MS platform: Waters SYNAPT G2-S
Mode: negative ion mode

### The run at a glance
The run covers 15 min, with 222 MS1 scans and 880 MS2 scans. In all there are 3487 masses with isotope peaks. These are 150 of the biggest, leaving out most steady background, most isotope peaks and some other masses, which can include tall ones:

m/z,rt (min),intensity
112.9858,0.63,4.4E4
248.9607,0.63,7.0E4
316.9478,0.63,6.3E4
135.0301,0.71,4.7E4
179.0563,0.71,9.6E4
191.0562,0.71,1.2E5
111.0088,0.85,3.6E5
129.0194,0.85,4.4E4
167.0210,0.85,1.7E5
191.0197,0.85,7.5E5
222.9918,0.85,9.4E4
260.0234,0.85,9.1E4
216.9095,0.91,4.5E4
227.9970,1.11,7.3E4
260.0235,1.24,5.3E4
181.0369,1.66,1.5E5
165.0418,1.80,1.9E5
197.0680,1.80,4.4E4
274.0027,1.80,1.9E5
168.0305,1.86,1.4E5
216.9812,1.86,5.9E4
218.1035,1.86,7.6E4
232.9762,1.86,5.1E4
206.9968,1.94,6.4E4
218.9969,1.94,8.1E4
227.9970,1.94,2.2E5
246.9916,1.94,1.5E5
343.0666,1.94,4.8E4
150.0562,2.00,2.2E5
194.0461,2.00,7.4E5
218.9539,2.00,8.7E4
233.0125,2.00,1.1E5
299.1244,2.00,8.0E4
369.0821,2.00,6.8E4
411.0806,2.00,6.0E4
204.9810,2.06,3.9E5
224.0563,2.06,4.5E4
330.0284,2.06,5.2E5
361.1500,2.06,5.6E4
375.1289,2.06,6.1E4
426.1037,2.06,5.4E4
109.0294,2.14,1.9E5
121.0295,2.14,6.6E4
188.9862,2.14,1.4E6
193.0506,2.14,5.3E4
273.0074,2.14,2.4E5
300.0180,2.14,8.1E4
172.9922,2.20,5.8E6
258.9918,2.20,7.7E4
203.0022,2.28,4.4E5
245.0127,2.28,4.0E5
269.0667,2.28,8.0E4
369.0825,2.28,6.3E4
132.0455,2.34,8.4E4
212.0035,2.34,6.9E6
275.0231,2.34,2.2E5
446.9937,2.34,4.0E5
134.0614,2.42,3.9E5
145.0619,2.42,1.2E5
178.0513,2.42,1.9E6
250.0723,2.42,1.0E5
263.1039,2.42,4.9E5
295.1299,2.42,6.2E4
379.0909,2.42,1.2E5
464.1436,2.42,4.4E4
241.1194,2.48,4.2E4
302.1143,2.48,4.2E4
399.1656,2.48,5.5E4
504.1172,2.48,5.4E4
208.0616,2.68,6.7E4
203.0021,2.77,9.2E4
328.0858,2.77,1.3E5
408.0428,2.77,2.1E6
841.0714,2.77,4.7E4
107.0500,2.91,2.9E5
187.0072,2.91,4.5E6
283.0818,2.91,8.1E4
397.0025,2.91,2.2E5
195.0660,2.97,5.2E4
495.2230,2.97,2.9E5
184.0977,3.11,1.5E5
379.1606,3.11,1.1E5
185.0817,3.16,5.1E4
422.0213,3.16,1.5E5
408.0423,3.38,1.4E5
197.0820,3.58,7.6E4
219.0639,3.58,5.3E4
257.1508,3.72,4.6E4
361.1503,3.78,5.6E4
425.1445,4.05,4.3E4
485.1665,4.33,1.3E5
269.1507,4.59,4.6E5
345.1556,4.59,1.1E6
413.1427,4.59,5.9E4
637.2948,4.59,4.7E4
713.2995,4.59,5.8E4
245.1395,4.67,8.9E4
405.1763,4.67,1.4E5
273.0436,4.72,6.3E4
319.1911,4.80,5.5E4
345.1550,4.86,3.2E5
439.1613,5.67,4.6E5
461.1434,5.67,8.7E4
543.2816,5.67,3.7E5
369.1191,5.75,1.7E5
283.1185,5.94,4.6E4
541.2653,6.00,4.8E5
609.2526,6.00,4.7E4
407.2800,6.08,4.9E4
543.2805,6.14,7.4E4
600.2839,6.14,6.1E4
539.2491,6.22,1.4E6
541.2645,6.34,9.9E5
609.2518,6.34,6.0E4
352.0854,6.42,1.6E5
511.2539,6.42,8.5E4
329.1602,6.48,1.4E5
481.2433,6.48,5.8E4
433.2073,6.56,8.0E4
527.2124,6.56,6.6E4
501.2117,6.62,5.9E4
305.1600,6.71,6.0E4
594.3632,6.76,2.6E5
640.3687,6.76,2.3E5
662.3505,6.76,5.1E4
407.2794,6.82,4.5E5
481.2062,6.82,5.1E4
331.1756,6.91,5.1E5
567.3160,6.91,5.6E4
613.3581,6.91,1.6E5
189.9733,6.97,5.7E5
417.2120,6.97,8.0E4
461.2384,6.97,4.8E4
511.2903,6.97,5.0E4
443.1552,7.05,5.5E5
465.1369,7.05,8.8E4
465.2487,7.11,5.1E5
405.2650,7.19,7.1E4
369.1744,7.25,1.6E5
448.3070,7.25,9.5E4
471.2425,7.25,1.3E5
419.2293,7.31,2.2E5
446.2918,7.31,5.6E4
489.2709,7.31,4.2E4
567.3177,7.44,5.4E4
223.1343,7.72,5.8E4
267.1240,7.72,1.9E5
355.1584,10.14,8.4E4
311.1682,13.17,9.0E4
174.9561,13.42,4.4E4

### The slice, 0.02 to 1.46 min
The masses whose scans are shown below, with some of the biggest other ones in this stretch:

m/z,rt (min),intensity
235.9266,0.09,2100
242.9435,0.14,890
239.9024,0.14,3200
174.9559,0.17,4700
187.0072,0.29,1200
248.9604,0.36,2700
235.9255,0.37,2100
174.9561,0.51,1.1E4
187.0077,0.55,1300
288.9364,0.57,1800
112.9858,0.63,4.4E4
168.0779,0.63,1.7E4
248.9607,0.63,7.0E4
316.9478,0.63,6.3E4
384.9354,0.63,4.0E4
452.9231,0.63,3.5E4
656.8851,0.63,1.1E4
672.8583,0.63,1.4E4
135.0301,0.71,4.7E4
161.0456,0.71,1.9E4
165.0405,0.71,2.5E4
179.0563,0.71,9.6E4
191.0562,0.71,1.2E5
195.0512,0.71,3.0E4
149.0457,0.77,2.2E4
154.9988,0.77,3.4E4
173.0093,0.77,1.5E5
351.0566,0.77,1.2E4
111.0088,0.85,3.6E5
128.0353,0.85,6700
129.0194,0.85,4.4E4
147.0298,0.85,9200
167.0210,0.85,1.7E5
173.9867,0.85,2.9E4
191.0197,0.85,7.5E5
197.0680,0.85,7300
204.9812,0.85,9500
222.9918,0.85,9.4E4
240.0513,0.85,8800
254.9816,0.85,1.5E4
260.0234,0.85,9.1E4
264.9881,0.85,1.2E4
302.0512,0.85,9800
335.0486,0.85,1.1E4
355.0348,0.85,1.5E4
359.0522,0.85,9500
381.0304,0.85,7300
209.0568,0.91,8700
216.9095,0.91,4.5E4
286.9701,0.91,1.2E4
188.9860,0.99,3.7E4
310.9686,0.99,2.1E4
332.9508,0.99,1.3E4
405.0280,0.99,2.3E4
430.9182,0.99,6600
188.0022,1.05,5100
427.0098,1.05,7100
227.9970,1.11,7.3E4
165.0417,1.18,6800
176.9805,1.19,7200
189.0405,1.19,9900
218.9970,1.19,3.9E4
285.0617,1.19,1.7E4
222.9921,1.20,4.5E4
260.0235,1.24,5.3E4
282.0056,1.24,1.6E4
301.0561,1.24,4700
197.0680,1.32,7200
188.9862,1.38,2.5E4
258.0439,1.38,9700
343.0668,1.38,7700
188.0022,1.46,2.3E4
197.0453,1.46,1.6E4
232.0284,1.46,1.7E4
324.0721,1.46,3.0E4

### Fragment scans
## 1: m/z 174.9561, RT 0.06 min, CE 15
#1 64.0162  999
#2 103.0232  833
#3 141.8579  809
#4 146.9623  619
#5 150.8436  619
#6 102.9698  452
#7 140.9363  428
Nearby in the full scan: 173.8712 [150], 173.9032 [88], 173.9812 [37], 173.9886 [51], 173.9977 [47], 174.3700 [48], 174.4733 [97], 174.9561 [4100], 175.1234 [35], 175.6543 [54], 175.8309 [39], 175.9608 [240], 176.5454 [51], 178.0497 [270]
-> Best ion formula, uncertain: CH5O6P2-. Some main peaks are unassigned, so the spectrum may be mixed.

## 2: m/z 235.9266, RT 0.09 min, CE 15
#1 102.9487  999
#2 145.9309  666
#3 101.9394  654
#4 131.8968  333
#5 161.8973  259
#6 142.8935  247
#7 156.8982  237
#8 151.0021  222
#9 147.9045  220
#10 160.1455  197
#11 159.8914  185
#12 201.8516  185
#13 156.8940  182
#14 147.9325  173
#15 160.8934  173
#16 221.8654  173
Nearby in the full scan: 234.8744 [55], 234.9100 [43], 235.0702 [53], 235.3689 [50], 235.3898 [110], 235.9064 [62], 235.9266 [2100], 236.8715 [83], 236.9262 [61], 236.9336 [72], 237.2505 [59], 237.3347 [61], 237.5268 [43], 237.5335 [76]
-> Likely inorganic or metal-containing ion. This scan alone may not settle the call.

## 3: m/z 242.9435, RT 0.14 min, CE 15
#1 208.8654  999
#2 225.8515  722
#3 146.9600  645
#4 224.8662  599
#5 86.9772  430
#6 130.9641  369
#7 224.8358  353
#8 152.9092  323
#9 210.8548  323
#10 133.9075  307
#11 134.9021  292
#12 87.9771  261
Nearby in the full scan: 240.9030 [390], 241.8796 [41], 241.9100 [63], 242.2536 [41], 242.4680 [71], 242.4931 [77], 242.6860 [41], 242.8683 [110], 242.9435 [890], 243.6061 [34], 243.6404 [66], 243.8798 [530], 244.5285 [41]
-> Likely inorganic or metal-containing ion. This scan alone may not settle the call.

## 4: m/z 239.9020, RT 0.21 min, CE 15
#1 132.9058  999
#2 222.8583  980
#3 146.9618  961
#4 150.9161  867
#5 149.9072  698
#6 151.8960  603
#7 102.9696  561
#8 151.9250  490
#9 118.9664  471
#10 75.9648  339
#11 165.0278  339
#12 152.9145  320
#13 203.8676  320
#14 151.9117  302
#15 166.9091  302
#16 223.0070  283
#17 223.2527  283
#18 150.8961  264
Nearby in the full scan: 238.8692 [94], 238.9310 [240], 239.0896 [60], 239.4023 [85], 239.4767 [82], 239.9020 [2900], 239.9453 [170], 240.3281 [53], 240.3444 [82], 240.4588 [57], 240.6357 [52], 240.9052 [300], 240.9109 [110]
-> Likely inorganic or metal-containing ion. This scan alone may not settle the call.

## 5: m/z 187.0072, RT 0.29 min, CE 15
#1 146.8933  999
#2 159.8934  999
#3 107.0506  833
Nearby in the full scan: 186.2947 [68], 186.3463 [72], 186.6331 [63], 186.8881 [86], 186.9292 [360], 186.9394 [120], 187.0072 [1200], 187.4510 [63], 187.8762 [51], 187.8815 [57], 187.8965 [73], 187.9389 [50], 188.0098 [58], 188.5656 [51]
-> Best ion formula, uncertain: C7H7O4S-. Some main peaks are unassigned, so the spectrum may be mixed. The spectrum may be mixed.

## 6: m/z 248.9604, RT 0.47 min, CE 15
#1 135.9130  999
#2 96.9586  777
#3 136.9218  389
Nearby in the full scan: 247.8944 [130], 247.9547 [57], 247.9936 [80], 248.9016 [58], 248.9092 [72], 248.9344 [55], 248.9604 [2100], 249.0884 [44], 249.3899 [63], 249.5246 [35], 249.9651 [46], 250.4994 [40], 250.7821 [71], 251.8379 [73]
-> Likely inorganic or metal-containing ion. This scan alone may not settle the call.

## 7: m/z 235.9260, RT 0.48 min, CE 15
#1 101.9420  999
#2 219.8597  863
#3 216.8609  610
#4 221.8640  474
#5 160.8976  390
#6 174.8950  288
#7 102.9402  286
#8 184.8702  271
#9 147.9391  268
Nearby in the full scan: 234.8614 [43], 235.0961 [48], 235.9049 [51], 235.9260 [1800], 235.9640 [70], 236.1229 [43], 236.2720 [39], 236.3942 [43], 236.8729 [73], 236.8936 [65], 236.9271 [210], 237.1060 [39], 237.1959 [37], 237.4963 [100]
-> Likely inorganic or metal-containing ion. This scan alone may not settle the call.

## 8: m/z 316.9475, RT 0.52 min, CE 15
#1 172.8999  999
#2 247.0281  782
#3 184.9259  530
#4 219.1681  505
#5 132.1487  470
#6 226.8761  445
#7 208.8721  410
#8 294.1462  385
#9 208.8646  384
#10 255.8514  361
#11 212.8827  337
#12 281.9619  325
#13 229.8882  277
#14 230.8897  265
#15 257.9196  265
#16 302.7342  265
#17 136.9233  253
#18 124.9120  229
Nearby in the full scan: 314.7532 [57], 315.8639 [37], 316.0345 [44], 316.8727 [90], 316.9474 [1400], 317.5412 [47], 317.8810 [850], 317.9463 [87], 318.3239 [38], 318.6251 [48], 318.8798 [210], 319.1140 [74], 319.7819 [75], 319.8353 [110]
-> Likely inorganic or metal-containing ion. This scan alone may not settle the call.

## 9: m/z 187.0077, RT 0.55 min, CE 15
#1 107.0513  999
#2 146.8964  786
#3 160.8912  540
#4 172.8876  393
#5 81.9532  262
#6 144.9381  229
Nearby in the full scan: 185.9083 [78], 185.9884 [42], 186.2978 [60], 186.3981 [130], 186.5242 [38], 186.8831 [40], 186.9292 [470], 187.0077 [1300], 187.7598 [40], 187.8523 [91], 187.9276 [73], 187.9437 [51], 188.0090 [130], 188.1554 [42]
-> Best ion formula, uncertain: C7H7O4S-. This scan alone may not settle the call. Some main peaks are unassigned, so the spectrum may be mixed.

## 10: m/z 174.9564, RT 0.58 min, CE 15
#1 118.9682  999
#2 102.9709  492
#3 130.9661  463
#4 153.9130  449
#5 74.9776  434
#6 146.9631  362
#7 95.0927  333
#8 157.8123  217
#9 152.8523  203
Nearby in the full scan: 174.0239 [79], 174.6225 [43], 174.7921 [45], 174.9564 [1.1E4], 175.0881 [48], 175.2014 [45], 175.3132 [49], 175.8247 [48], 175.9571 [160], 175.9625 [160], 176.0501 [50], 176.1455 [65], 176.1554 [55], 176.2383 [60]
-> Likely inorganic or metal-containing ion. This scan alone may not settle the call.

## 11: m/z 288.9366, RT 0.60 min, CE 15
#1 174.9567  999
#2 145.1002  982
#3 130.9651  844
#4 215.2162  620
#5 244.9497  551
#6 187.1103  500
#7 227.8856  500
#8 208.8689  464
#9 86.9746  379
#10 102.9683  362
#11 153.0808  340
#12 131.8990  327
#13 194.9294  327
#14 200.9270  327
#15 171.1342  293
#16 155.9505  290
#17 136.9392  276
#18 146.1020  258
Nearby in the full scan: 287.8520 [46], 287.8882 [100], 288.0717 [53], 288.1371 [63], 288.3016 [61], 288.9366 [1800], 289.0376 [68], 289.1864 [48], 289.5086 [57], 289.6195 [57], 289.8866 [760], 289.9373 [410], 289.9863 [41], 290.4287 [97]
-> Likely inorganic or metal-containing ion. This scan alone may not settle the call.

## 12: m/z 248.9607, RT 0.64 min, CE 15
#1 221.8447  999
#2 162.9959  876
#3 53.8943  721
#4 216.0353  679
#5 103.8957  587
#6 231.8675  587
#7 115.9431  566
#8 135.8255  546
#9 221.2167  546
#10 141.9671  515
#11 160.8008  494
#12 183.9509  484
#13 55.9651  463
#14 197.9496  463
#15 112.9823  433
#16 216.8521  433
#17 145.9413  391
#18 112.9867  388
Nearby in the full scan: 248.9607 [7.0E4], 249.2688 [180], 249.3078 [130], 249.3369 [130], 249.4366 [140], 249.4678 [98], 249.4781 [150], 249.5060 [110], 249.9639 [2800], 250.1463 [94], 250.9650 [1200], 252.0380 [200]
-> Likely inorganic or metal-containing ion. This scan alone may not settle the call.

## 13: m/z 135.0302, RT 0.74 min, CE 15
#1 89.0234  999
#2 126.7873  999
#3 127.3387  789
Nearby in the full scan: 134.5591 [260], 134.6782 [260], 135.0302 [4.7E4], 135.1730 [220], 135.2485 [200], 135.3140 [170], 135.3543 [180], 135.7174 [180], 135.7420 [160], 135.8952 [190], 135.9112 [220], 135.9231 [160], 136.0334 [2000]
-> Ion formula C4H7O5-; adduct and structure open. This scan alone may not settle the call. Some main peaks are unassigned, so the spectrum may be mixed.

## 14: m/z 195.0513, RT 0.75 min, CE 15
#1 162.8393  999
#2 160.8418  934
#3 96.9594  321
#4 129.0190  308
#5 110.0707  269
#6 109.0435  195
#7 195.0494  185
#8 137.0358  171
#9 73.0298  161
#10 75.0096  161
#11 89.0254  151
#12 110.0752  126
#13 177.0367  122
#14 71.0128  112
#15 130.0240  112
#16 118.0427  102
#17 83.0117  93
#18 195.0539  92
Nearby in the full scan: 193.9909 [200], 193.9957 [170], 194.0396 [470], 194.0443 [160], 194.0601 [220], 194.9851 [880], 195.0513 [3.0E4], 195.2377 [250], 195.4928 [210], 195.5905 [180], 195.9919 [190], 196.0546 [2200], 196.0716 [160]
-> Best ion formula, uncertain: C6H11O7-. Some main peaks are unassigned, so the spectrum may be mixed.

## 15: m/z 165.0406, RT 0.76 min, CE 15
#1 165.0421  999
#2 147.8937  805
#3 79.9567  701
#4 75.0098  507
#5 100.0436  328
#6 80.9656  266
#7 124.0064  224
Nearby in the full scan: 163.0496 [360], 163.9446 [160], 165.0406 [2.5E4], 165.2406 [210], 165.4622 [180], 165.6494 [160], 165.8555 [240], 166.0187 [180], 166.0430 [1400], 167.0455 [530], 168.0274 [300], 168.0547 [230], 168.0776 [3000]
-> Best ion formula, uncertain: C5H9O6-. Some main peaks are unassigned, so the spectrum may be mixed.

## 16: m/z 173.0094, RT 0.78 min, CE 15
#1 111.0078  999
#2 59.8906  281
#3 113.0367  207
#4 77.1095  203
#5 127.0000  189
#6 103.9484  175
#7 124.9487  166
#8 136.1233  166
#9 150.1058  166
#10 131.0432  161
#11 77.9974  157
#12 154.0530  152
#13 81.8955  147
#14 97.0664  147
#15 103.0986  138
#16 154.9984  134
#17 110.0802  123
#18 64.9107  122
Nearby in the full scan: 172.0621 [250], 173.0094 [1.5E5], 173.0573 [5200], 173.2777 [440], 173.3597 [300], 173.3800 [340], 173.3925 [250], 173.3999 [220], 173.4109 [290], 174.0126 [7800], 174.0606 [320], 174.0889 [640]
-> Likely formula C6H6O6 ([M-H]-, ion C6H5O6-). Some main peaks are unassigned, so the spectrum may be mixed.

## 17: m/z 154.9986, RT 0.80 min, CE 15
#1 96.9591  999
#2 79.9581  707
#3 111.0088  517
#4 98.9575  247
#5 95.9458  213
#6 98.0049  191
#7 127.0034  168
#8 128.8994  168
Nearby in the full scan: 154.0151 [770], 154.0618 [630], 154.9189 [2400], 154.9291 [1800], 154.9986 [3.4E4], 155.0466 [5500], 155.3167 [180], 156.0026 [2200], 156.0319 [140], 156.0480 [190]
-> Comes out with scan 16, whose fragments include this mass, so it may be a piece formed before the scan. Going by this scan only: Mass differences fit CO to 127.0034, CO2 to 111.0088.

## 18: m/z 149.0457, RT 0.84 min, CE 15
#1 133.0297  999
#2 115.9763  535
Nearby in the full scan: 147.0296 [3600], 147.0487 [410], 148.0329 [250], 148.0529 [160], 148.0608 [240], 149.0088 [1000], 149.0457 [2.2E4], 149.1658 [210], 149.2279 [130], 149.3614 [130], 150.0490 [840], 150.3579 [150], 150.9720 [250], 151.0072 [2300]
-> Ion formula C5H9O5-; adduct and structure open. This scan alone may not settle the call. Some main peaks are unassigned, so the spectrum may be mixed.

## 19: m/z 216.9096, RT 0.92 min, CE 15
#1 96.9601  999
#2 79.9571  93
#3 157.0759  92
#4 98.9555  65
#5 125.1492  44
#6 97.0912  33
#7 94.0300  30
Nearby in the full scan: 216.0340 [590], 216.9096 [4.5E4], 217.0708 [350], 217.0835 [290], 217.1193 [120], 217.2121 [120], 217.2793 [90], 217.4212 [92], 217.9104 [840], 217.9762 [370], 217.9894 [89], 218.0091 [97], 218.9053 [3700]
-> Likely inorganic or metal-containing ion. This scan alone may not settle the call.

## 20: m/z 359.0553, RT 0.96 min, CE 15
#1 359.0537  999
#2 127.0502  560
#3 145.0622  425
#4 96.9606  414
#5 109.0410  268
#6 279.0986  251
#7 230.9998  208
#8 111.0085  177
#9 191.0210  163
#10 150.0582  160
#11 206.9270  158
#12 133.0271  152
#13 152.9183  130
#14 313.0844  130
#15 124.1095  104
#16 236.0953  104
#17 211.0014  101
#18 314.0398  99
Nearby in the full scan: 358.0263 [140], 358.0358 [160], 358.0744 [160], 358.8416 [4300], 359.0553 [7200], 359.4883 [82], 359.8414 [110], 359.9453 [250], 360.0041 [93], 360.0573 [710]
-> Best ion formula, uncertain: C13H15N2O8S-.
Candidates for C13H16N2O8S [M-H]-, with the chance of each:
- NC(=O)CCC(NC(=O)Cc1ccc(OS(=O)(=O)O)cc1)C(=O)O (in silico) (0.08)
- Fumisoquin B, NC1CC(O)C2C(O)c3ccc(OS(=O)(=O)O)c(O)c3CN2C1=O (0.04)
- NC(=O)CCC(NC(=O)Cc1cccc(OS(=O)(=O)O)c1)C(=O)O (in silico) (0.03)
- Cc1cc(OS(=O)(=O)O)cc(C(=O)NC(CCC(N)=O)C(=O)O)c1 (in silico) (0.03)
- other (0.82)
Peaks:
- 96.9606 = HO4S-
- 109.0410 = C5H5N2O-
- 111.0085 = C5H3O3-
- 127.0502 = C5H7N2O2-
- 145.0622 = C5H9N2O3-
- 191.0210 = C6H7O7- (C7H8N2OS lost)
- 279.0986 = C13H15N2O5- (SO3 lost)
- 359.0537 = C13H15N2O8S- precursor

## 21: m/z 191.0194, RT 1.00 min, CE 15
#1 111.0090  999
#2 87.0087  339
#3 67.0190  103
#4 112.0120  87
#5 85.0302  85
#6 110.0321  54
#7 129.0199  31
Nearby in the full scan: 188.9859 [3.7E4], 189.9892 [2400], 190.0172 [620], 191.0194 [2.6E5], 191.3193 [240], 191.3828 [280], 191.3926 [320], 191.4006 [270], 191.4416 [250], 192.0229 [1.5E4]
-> Tentative: Citric acid (C6H8O7, [M-H]-), O=C(O)CC(O)(CC(=O)O)C(=O)O, or a close isomer. Compound class: Carboxylic acids and derivatives.
Peaks:
- 67.0190 = C4H3O- (C2H4O6 lost)
- 85.0302 = C4H5O2- (C2H2O5 lost)
- 87.0087 = C3H3O3- (C3H4O4 lost)
- 111.0090 = C5H3O3- (CH4O4 lost)
- 129.0199 = C5H5O4- (CH2O3 lost)

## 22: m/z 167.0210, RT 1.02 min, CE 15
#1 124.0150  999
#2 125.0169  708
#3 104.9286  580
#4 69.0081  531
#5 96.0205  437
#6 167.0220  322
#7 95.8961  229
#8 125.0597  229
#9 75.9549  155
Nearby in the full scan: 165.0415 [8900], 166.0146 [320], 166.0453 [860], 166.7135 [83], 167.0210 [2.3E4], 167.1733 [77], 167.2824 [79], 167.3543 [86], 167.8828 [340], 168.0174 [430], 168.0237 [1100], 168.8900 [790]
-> Likely Uric acid, O=c1[nH]c(=O)c2[nH]c(O)nc2[nH]1 (C5H4N4O3, [M-H]-).
Candidates for C5H4N4O3 [M-H]-, with the chance of each:
- Uric acid, O=c1[nH]c(=O)c2[nH]c(O)nc2[nH]1 (0.73)
- 7-oxido-3,7-dihydropurin-7-ium-2,6-dione, O=c1[nH]c2c(c(=O)[nH]1)[NH+]([O-])C=N2 (0.08)
- 2,4-dihydro-1H-pyrazolo[4,3-d]pyrimidine-3,5,7-trione, O=c1[nH]c(=O)c2[nH][nH]c(=O)c2[nH]1 (0.05)
- other (0.14)
Peaks:
- 69.0081 = C2HN2O- (C3H2N2O2 lost)
- 96.0205 = C3H2N3O- (C2HNO2 lost)
- 124.0150 = C4H2N3O2- (HNCO lost)
- 167.0220 = C5H3N4O3- precursor

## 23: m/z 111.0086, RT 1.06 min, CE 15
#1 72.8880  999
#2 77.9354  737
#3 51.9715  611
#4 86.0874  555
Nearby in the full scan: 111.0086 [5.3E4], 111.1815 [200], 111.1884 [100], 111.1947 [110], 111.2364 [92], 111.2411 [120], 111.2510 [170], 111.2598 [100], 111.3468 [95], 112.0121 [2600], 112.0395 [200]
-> Appears at about the same time as scan 21, whose fragments include this mass, so it may be a piece formed before the scan. From this scan alone: Ion formula C5H3O3-; adduct and structure open. Some main peaks are unassigned, so the spectrum may be mixed.

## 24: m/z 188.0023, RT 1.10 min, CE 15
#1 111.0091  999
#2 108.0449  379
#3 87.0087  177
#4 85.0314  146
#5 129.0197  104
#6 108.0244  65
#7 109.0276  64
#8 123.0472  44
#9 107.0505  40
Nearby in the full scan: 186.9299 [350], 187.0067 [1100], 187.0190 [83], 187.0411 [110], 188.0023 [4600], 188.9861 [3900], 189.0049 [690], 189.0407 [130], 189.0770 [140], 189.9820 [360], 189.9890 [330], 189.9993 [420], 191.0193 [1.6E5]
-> Likely formula C6H7NO4S ([M-H]-, ion C6H6NO4S-). This scan alone may not settle the call.
Candidates for C6H7NO4S [M-H]-, with the chance of each:
- 2-aminophenol-4-sulfonic acid, Nc1cc(S(=O)(=O)O)ccc1O (0.13)
- other (0.87)
Peaks:
- 87.0087 = C3H3O3- (C3H3NOS lost)
- 108.0449 = C6H6NO- (SO3 lost)
- 111.0091 = C5H3O3- (CH3NOS lost)
- 129.0197 = C5H5O4- (CHNS lost)

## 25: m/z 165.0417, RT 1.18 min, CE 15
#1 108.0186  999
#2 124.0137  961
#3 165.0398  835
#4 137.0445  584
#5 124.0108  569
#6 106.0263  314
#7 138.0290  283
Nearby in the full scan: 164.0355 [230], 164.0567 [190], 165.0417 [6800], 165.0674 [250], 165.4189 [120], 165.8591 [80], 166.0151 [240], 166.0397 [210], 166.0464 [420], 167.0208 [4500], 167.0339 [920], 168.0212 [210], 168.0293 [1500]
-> Ion formula C6H5N4O2-; adduct and structure open. This scan alone may not settle the call. Some main peaks are unassigned, so the spectrum may be mixed.

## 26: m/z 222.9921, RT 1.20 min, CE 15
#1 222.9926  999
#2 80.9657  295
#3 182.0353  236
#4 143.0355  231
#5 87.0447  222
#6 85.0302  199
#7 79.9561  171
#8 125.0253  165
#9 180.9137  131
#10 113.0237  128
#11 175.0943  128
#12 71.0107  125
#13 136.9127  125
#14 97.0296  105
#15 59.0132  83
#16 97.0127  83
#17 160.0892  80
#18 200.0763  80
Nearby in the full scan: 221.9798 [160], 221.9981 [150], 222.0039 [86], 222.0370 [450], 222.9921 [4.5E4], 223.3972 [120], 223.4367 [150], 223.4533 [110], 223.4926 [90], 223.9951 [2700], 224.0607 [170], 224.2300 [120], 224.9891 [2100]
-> Best ion formula, uncertain: C6H7O7S-.
Peaks:
- 59.0132 = C2H3O2- (C4H4O5S lost)
- 80.9657 = HO3S- (C6H6O4 lost)
- 85.0302 = C4H5O2- (C2H2O5S lost)
- 87.0447 = C4H7O2- (C2O5S lost)
- 97.0296 = C5H5O2- (CH2O5S lost)
- 113.0237 = C5H5O3- (CH2O4S lost)
- 125.0253 = C6H5O3- (H2O4S lost)
- 143.0355 = C6H7O4- (SO3 lost)
- 222.9926 = C6H7O7S- precursor

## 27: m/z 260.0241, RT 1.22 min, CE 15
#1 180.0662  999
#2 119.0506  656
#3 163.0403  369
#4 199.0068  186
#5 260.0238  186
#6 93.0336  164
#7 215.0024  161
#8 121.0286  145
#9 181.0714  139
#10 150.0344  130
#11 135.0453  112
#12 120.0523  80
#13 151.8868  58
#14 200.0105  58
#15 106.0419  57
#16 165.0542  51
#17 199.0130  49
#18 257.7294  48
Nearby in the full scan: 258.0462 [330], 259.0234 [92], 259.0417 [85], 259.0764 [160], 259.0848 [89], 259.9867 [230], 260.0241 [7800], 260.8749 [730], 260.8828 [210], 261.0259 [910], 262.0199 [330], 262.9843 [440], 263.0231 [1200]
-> Ion formula C9H10NO6S-; adduct and structure open. Class: Carboxylic acids and derivatives.
Peaks:
- 93.0336 = C6H5O- (C3H5NO5S lost)
- 119.0506 = C8H7O- (CH3NO5S lost)
- 121.0286 = C7H5O2- (C2H5NO4S lost)
- 135.0453 = C8H7O2- (CH3NO4S lost)
- 163.0403 = C9H7O3- (H3NO3S lost)
- 180.0662 = C9H10NO3- (SO3 lost)
- 199.0068 = C8H7O4S- (CH3NO2 lost)
- 215.0024 = C8H7O5S- (CH3NO lost)
- 260.0238 = C9H10NO6S- precursor

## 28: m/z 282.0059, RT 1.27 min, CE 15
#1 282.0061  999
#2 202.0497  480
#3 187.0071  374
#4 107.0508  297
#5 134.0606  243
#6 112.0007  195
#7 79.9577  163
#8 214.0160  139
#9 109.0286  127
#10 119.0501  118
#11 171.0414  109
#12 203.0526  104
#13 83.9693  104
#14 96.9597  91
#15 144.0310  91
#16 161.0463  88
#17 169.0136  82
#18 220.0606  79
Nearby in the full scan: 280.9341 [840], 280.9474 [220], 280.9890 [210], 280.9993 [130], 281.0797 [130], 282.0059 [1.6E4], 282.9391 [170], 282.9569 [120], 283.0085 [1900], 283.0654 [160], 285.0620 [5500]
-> Tentatively tyrosine O-sulfate, NC(Cc1ccc(OS(=O)(=O)O)cc1)C(=O)O (C9H11NO6S, [M+Na-2H]-). Class: Carboxylic acids and derivatives. This ion alone may not settle the call.
Peaks:
- 96.9597 = HO4S- (C9H8NNaO2 lost)
- 107.0508 = C7H7O- (C2H2NNaO5S lost)
- 112.0007 = C2H3NNaO3- (C7H6O3S lost)
- 119.0501 = C8H7O- (CH2NNaO5S lost)
- 134.0606 = C8H8NO- (CHNaO5S lost)
- 144.0310 = C5H6NO4- (C4H3NaO2S lost)
- 161.0463 = C6H9O5- (C3NNaOS lost)
- 169.0136 = C7H5O5- (C2H4NNaOS lost)
- 187.0071 = C7H7O4S- (C2H2NNaO2 lost)
- 202.0497 = C9H9NNaO3- (SO3 lost)
- 282.0061 = C9H9NNaO6S- precursor

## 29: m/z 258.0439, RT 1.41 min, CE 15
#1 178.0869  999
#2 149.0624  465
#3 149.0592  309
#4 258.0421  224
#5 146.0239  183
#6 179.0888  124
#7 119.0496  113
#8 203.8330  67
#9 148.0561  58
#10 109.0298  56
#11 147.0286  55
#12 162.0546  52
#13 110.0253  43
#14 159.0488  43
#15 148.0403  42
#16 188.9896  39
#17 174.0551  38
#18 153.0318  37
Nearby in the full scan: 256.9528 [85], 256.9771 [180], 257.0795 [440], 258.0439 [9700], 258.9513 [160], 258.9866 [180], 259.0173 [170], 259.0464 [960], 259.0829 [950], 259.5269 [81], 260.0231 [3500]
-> Likely formula C10H13NO5S ([M-H]-, ion C10H12NO5S-).
Peaks:
- 109.0298 = C6H5O2- (C4H7NO3S lost)
- 110.0253 = C5H4NO2- (C5H8O3S lost)
- 119.0496 = C8H7O- (C2H5NO4S lost)
- 148.0403 = C8H6NO2- (C2H6O3S lost)
- 159.0488 = C7H11O2S- (C3HNO3 lost)
- 178.0869 = C10H12NO2- (SO3 lost)
- 258.0421 = C10H12NO5S- precursor

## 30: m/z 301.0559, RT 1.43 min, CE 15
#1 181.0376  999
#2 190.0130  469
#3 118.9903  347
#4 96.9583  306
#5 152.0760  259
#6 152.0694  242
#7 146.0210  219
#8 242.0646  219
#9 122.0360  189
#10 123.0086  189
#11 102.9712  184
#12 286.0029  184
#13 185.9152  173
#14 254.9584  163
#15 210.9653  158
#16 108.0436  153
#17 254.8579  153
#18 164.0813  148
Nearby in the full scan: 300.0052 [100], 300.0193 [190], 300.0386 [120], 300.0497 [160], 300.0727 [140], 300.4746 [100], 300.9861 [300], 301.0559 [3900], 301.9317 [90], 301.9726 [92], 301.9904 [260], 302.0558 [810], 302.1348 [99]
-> Formula candidates: C10H13ClF3N2O3-, score 0.30.

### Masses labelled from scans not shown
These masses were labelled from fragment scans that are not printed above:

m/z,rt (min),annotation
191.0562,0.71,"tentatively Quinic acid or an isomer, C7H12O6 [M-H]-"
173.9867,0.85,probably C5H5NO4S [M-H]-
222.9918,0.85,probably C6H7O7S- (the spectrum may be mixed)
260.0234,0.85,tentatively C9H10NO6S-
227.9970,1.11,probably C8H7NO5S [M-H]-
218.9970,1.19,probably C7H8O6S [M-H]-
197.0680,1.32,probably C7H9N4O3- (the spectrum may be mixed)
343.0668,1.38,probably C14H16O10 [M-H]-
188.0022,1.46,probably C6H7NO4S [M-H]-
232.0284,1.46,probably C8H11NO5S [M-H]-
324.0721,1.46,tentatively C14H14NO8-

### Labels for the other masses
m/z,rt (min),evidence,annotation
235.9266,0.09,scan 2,probably an inorganic or metal-containing ion
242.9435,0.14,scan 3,probably an inorganic or metal-containing ion
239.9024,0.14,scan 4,probably an inorganic or metal-containing ion
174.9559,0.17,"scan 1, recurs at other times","tentatively CH5O6P2- (the spectrum may be mixed) (perhaps background, or a peak's tail)"
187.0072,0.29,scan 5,tentatively C7H7O4S- (the spectrum may be mixed)
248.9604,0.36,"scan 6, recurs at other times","probably an inorganic or metal-containing ion (perhaps background, or a peak's tail)"
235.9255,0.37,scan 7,probably an inorganic or metal-containing ion
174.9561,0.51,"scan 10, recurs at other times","probably an inorganic or metal-containing ion (perhaps background, or a peak's tail)"
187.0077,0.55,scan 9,tentatively C7H7O4S- (the spectrum may be mixed)
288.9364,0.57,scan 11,probably an inorganic or metal-containing ion
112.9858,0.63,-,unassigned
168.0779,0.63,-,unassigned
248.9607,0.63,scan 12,probably an inorganic or metal-containing ion
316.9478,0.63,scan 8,probably an inorganic or metal-containing ion
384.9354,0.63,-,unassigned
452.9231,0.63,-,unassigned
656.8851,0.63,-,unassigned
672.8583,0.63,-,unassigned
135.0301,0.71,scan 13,probably C4H7O5- (the spectrum may be mixed)
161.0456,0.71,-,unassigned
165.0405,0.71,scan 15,tentatively C5H9O6- (the spectrum may be mixed)
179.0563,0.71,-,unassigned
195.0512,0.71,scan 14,tentatively C6H11O7- (the spectrum may be mixed)
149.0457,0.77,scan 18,probably C5H9O5- (the spectrum may be mixed)
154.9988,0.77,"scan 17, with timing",probably an in-source fragment of the molecule that gives 173.0093 (C6H6O6)
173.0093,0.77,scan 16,probably C6H6O6 [M-H]- (the spectrum may be mixed)
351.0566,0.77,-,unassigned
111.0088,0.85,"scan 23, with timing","C5H3O3-, probably an in-source fragment of the molecule that gives 191.0197 (tentatively Citric acid or an isomer)"
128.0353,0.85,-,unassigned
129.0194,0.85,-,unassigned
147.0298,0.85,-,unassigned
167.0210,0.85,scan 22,"likely Uric acid, C5H4N4O3 [M-H]-"
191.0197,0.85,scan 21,"tentatively Citric acid or an isomer, C6H8O7 [M-H]-"
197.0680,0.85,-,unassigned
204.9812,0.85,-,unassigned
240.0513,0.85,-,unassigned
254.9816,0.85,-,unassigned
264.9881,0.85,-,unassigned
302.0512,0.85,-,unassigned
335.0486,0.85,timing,probably [2M-H]- of the molecule that gives 167.0210 (likely Uric acid)
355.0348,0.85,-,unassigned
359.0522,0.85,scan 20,tentatively C13H15N2O8S-
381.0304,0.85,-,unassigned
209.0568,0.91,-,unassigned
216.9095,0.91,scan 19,probably an inorganic or metal-containing ion
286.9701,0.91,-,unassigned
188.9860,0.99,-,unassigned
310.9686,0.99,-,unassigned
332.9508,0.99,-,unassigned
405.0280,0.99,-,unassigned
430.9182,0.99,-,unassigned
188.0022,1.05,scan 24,probably C6H7NO4S [M-H]-
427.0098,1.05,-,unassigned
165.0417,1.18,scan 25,probably C6H5N4O2- (the spectrum may be mixed)
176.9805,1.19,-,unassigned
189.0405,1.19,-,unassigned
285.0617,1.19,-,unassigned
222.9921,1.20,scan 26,tentatively C6H7O7S-
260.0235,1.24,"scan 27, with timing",probably [M-H]- of the molecule that gives 282.0056 (tentatively tyrosine O-sulfate)
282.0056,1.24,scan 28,"tentatively tyrosine O-sulfate, C9H11NO6S [M+Na-2H]-"
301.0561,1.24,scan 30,unassigned
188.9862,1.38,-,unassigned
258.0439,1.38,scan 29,probably C10H13NO5S [M-H]-
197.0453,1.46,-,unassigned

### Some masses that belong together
- At 0.77 min, 2 masses probably come from one molecule, C6H6O6: 173.0093 [M-H]- and 154.9988 fragment.
- At 0.85 min, 2 masses probably come from one molecule, likely Uric acid (C5H4N4O3): 167.0210 [M-H]- and 335.0486 [2M-H]-.
- At 0.85 min, 2 masses probably come from one molecule, tentatively Citric acid or an isomer (C6H8O7): 191.0197 [M-H]- and 111.0088 fragment.
- At 1.24 min, 2 masses probably come from one molecule, tentatively tyrosine O-sulfate (C9H11NO6S): 282.0056 [M+Na-2H]- and 260.0235 [M-H]-.